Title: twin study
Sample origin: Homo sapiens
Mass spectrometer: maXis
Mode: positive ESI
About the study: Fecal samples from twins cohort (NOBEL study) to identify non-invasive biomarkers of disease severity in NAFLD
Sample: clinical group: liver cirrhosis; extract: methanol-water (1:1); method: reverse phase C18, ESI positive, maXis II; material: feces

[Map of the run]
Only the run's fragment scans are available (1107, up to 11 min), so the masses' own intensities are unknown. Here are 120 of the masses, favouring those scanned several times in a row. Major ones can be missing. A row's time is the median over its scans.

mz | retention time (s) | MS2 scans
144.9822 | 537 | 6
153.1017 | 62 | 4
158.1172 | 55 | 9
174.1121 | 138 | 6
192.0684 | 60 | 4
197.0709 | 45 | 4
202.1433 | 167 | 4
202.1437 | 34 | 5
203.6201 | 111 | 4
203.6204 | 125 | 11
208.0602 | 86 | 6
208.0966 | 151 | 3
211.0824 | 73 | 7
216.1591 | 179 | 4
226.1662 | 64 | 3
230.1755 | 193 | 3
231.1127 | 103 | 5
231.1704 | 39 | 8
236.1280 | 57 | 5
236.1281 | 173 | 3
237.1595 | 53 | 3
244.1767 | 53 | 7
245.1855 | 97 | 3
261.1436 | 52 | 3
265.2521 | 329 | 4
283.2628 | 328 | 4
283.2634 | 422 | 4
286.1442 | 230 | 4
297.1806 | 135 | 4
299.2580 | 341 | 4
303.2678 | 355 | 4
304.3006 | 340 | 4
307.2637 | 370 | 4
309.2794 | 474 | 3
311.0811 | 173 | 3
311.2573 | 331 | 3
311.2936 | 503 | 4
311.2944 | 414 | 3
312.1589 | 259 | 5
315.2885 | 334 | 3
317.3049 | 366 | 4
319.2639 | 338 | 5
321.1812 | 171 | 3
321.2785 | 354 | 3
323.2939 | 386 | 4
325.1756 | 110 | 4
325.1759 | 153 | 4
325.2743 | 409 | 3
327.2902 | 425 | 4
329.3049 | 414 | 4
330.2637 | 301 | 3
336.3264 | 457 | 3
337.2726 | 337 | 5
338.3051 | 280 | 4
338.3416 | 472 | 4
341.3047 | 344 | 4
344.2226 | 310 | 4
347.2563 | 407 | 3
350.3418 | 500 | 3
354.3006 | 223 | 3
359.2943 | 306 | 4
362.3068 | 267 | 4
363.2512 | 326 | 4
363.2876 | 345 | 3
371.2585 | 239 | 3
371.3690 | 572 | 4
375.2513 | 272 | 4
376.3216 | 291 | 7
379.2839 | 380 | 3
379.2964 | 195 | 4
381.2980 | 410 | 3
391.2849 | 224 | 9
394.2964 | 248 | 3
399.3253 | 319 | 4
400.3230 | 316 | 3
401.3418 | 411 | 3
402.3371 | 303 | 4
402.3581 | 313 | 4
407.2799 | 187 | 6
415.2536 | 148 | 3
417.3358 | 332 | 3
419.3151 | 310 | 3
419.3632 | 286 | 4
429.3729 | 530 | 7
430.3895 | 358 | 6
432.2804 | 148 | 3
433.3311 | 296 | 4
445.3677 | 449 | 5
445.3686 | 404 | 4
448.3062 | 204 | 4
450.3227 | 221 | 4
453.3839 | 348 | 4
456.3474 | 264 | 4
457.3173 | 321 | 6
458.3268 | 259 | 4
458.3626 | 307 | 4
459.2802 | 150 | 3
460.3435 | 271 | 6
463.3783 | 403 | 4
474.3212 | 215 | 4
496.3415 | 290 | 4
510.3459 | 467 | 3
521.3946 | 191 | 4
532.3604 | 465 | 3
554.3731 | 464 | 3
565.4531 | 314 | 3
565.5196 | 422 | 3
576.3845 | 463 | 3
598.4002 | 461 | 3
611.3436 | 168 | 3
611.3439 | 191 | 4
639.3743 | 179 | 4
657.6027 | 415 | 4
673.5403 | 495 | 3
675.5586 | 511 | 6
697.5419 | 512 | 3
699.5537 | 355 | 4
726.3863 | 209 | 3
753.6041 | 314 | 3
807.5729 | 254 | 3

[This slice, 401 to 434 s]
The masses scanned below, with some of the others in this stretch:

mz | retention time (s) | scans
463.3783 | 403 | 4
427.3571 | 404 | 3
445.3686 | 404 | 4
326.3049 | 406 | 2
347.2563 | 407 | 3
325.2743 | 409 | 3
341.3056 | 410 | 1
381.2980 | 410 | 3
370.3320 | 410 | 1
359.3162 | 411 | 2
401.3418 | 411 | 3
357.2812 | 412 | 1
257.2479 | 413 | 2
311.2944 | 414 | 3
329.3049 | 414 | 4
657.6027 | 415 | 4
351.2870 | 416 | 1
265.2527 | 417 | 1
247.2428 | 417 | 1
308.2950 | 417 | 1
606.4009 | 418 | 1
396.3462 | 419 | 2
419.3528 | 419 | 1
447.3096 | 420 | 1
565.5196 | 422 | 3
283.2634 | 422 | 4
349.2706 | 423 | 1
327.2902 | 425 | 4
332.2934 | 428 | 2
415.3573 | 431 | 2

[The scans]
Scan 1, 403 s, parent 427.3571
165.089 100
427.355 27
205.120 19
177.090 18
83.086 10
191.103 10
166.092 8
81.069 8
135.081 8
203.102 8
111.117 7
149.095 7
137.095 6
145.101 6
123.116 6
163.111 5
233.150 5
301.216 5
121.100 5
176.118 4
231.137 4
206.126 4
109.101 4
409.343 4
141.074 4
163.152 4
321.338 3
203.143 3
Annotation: Composition C29H47O2+; not identified further. Confidence 0.94.
Peak assignments: 81.069 C6H9+; 83.086 C6H11+; 111.117 C8H15+; 123.116 C9H15+; 135.081 C9H11O+; 137.095 C9H13O+; 145.101 C11H13+; 149.095 C10H13O+; 163.111 C11H15O+; 165.089 C10H13O2+; 177.090 C11H13O2+; 205.120 C13H17O2+; 301.216 C20H29O2+; 427.355 C29H47O2+ (precursor)

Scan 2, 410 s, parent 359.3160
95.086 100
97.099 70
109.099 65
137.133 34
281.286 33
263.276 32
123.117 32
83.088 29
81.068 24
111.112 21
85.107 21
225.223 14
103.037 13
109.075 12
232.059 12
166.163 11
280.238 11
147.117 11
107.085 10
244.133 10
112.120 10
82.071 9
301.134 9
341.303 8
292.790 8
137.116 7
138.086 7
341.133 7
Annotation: Composition C21H43O4+; not identified further. A better scan would help confirm this. Some main peaks are unassigned, so the spectrum may be mixed.

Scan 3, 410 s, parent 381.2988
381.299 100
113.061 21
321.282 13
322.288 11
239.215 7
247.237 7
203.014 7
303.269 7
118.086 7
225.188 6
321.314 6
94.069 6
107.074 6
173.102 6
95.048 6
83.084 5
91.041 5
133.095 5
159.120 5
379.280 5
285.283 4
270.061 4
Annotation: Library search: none. No formula scored well. Low-mass fragments fit 173.102 C6H13N4O2+, 118.086 C5H12NO2+.

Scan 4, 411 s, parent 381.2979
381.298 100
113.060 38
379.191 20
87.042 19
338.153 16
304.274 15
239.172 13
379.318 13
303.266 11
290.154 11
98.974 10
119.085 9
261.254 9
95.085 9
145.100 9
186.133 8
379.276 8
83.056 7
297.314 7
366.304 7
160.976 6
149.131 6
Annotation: Ion formula probably C21H42NaO4+. A better scan would help confirm this.

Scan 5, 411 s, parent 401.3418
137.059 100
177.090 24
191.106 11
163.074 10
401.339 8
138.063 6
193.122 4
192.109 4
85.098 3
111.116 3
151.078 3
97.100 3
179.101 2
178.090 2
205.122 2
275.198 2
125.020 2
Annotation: Composition C27H45O2+; not identified further. Confidence 0.99.
Peak assignments: 137.059 C8H9O2+; 177.090 C11H13O2+; 191.106 C12H15O2+; 193.122 C12H17O2+; 401.339 C27H45O2+ (precursor)

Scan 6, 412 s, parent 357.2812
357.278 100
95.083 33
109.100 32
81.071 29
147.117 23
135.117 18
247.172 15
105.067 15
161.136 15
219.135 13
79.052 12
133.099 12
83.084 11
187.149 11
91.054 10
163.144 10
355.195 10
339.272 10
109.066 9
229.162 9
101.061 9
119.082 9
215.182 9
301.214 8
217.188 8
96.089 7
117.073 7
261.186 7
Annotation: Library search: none. No formula scored well. Low-mass fragments fit 147.117 C11H15+, 109.100 C8H13+, 91.054 C7H7+. Possible markers: 91.054 (benzyl or tropylium).

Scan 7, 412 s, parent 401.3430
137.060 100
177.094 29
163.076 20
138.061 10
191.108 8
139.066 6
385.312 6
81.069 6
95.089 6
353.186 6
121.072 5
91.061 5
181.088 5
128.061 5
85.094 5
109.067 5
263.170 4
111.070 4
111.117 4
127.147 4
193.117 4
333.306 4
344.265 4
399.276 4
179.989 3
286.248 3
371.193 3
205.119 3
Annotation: Composition C27H45O2+; not identified further. A better scan would help confirm this.

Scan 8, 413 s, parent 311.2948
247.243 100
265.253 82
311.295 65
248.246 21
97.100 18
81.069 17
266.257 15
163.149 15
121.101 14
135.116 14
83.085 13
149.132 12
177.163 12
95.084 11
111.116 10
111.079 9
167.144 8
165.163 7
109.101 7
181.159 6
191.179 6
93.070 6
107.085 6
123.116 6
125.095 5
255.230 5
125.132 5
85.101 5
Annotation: Composition C20H39O2+; not identified further. A better scan would help confirm this.

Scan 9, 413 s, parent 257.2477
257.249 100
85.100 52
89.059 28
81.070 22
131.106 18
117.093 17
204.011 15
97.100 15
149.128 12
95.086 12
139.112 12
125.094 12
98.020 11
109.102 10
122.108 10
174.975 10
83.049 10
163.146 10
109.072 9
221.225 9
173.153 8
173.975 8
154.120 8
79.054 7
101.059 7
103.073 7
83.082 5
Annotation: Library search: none. No formula scored well. Mass differences fit 2 H2O to 221.225. Low-mass fragments fit 173.153 C10H21O2+, 131.106 C7H15O2+, 101.059 C5H9O2+, 97.100 C7H13+, 89.059 C4H9O2+. Possible markers: 89.059 (polyethylene glycol unit).

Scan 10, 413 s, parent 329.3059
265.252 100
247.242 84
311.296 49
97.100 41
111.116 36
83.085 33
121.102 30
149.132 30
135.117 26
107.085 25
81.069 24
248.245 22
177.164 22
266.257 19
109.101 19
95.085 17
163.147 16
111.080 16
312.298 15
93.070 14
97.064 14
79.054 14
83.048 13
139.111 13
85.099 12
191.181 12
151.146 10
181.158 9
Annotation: C20H41O3+; most likely C20H40O3 as [M+H]+. No structure assigned. Confidence 0.96.
Peak assignments: 79.054 C6H7+; 81.069 C6H9+; 83.048 C5H7O+; 83.085 C6H11+; 93.070 C7H9+; 95.085 C7H11+; 97.064 C6H9O+; 107.085 C8H11+; 109.101 C8H13+; 111.080 C7H11O+; 111.116 C8H15+; 135.117 C10H15+; 139.111 C9H15O+; 149.132 C11H17+; 163.147 C12H19+; 177.164 C13H21+; 247.242 C18H31+; 265.252 C18H33O+
Structure candidates for C20H40O3 [M+H]+, most likely first: ethyl 12-hydroxyoctadecanoate, CCCCCCC(O)CCCCCCCCCCC(=O)OCC: 0.09; ethyl 10-hydroxyoctadecanoate, CCCCCCCCC(O)CCCCCCCCC(=O)OCC: 0.07; ethyl 9-hydroxyoctadecanoate, CCCCCCCCCC(O)CCCCCCCC(=O)OCC: 0.06; something else: 0.78

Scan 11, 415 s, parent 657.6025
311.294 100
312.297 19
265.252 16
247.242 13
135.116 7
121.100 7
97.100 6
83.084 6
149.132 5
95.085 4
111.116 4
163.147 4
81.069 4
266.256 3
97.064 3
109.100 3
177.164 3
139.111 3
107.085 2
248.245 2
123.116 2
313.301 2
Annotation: Composition C40H81O6+; not identified further. Confidence 0.99.
Peak assignments: 83.084 C6H11+; 95.085 C7H11+; 97.100 C7H13+; 111.116 C8H15+; 121.100 C9H13+; 135.116 C10H15+; 149.132 C11H17+; 247.242 C18H31+; 265.252 C18H33O+; 311.294 C20H39O2+

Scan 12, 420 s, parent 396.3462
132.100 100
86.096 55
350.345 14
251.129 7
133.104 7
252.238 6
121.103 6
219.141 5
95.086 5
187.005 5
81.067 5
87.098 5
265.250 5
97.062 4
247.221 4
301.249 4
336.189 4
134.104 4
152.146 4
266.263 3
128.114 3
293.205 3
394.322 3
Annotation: Composition C24H46NO3+; not identified further. A better scan would help confirm this. Some main peaks are unassigned, so the spectrum may be mixed.

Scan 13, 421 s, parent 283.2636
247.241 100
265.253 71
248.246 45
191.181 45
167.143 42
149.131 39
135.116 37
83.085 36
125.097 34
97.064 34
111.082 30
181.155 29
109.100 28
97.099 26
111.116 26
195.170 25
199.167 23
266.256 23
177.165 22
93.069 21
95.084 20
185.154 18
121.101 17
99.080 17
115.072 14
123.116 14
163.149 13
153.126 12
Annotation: C18H35O2+; most likely C18H34O2 as [M+H]+. No structure assigned. Confidence 0.76.
Peak assignments: 83.085 C6H11+; 93.069 C7H9+; 97.064 C6H9O+; 99.080 C6H11O+; 109.100 C8H13+; 111.116 C8H15+; 121.101 C9H13+; 123.116 C9H15+; 135.116 C10H15+; 149.131 C11H17+; 153.126 C10H17O+; 167.143 C11H19O+; 185.154 C11H21O2+; 199.167 C12H23O2+; 247.241 C18H31+; 265.253 C18H33O+

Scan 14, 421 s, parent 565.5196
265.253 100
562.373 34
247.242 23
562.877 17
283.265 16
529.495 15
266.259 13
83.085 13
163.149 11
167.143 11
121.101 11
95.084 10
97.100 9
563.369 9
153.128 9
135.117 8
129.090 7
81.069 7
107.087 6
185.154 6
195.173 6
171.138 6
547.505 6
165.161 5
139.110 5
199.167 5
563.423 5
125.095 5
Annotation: Appears at about the same time as scan 13, and together they fit one molecule, C18H34O2, as [M+H]+ there and [2M+H]+ here. So this ion is probably C36H69O4+.

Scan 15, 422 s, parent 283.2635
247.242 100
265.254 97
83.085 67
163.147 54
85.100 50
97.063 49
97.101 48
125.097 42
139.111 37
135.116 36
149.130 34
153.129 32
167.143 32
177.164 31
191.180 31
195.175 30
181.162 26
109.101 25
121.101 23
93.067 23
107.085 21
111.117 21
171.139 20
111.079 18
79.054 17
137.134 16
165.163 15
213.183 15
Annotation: Composition C18H35O2+; not identified further. A better scan would help confirm this.

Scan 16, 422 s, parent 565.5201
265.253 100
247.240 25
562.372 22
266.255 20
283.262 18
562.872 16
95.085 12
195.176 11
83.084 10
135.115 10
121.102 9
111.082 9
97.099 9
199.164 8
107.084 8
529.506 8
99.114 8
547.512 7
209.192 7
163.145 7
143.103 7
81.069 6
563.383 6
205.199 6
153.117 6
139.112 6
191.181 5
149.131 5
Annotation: Appears at about the same time as scan 13, and the two masses fit one molecule, C18H34O2, as [M+H]+ there and [2M+H]+ here. The ion is then C36H69O4+.
Peak assignments: 81.069 C6H9+; 95.085 C7H11+; 107.084 C8H11+; 121.102 C9H13+; 149.131 C11H17+; 247.240 C18H31+; 265.253 C18H33O+; 283.262 C18H35O2+

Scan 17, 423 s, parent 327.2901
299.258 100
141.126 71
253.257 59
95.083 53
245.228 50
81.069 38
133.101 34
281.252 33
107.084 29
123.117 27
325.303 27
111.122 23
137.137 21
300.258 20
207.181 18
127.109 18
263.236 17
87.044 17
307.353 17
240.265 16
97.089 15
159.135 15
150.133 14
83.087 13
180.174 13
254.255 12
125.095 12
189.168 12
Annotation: Ion formula probably C20H39O3+. Some main peaks are unassigned, so the spectrum may be mixed.

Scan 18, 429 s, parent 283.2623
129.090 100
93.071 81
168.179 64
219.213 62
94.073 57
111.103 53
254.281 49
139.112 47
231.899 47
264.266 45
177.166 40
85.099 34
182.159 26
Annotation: Ion formula probably C18H35O2+.

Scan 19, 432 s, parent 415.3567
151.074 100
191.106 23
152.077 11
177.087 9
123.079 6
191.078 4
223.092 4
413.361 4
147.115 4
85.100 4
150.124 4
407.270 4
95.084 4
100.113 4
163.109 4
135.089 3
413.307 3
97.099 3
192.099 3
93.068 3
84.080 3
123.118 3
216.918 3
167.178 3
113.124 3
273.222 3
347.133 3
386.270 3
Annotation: Ion formula probably C28H47O2+. A better scan would help confirm this. Confidence 0.81.
Peak assignments: 123.079 C8H11O+; 147.115 C11H15+; 151.074 C9H11O2+; 191.106 C12H15O2+
Structure candidates for C28H46O2 [M+H]+, most likely first: dehydro-gamma-tocopherol, Cc1c(O)cc2c(c1C)OC(C)(CCCC(C)CCCC(C)CCCC(C)C)C=C2: 0.10; CC(=CCCC1(C)CCc2cc(O)c(C)c(C)c2O1)CCCC(C)CCCC(C)C: 0.06; CC(C)=CCCC(C)CCCC(C)CCCC1(C)CCc2cc(O)c(C)c(C)c2O1: 0.06; CC(=CCCC(C)CCCC1(C)CCc2c(C)c(O)cc(C)c2O1)CCCC(C)C: 0.04; CC(=CCCC(C)CCCC1(C)CCc2cc(O)c(C)c(C)c2O1)CCCC(C)C: 0.04; something else: 0.70

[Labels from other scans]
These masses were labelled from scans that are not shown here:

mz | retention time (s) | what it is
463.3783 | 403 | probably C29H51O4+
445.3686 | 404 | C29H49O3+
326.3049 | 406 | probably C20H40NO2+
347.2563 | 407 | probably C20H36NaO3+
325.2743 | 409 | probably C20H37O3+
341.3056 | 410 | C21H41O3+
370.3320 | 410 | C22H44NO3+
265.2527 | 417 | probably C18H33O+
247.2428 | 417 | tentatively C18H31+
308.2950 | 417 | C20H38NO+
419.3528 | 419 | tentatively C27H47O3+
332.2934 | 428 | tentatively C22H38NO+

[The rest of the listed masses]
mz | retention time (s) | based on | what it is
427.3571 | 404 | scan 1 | C29H47O2+
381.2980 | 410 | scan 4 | tentatively C21H42NaO4+
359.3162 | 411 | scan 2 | probably C21H43O4+ (the spectrum may be mixed)
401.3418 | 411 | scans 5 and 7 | C27H45O2+
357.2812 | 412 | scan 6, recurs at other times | unknown (perhaps background, or a peak's tail)
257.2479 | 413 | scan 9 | unknown
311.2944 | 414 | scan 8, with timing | probably [M+H-H2O]+ of the molecule that gives 329.3049 (C20H40O3)
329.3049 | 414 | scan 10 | probably C20H40O3 [M+H]+
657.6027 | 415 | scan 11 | C40H81O6+
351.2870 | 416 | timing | probably [M+Na]+ of the molecule that gives 329.3049 (C20H40O3)
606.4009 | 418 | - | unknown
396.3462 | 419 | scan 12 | probably C24H46NO3+ (the spectrum may be mixed)
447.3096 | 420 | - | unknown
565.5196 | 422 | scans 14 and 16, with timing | probably [2M+H]+ of the molecule that gives 283.2634 (C18H34O2)
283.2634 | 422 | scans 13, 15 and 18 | probably C18H34O2 [M+H]+
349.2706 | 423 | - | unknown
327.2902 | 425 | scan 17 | tentatively C20H39O3+ (the spectrum may be mixed)
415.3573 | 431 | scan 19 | tentatively C28H47O2+

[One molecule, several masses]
- At 414 s, 3 masses probably come from one molecule, C20H40O3: 329.3049 [M+H]+, 351.2870 [M+Na]+ and 311.2944 [M+H-H2O]+.
- At 422 s, 2 masses probably come from one molecule, C18H34O2: 283.2634 [M+H]+ and 565.5196 [2M+H]+.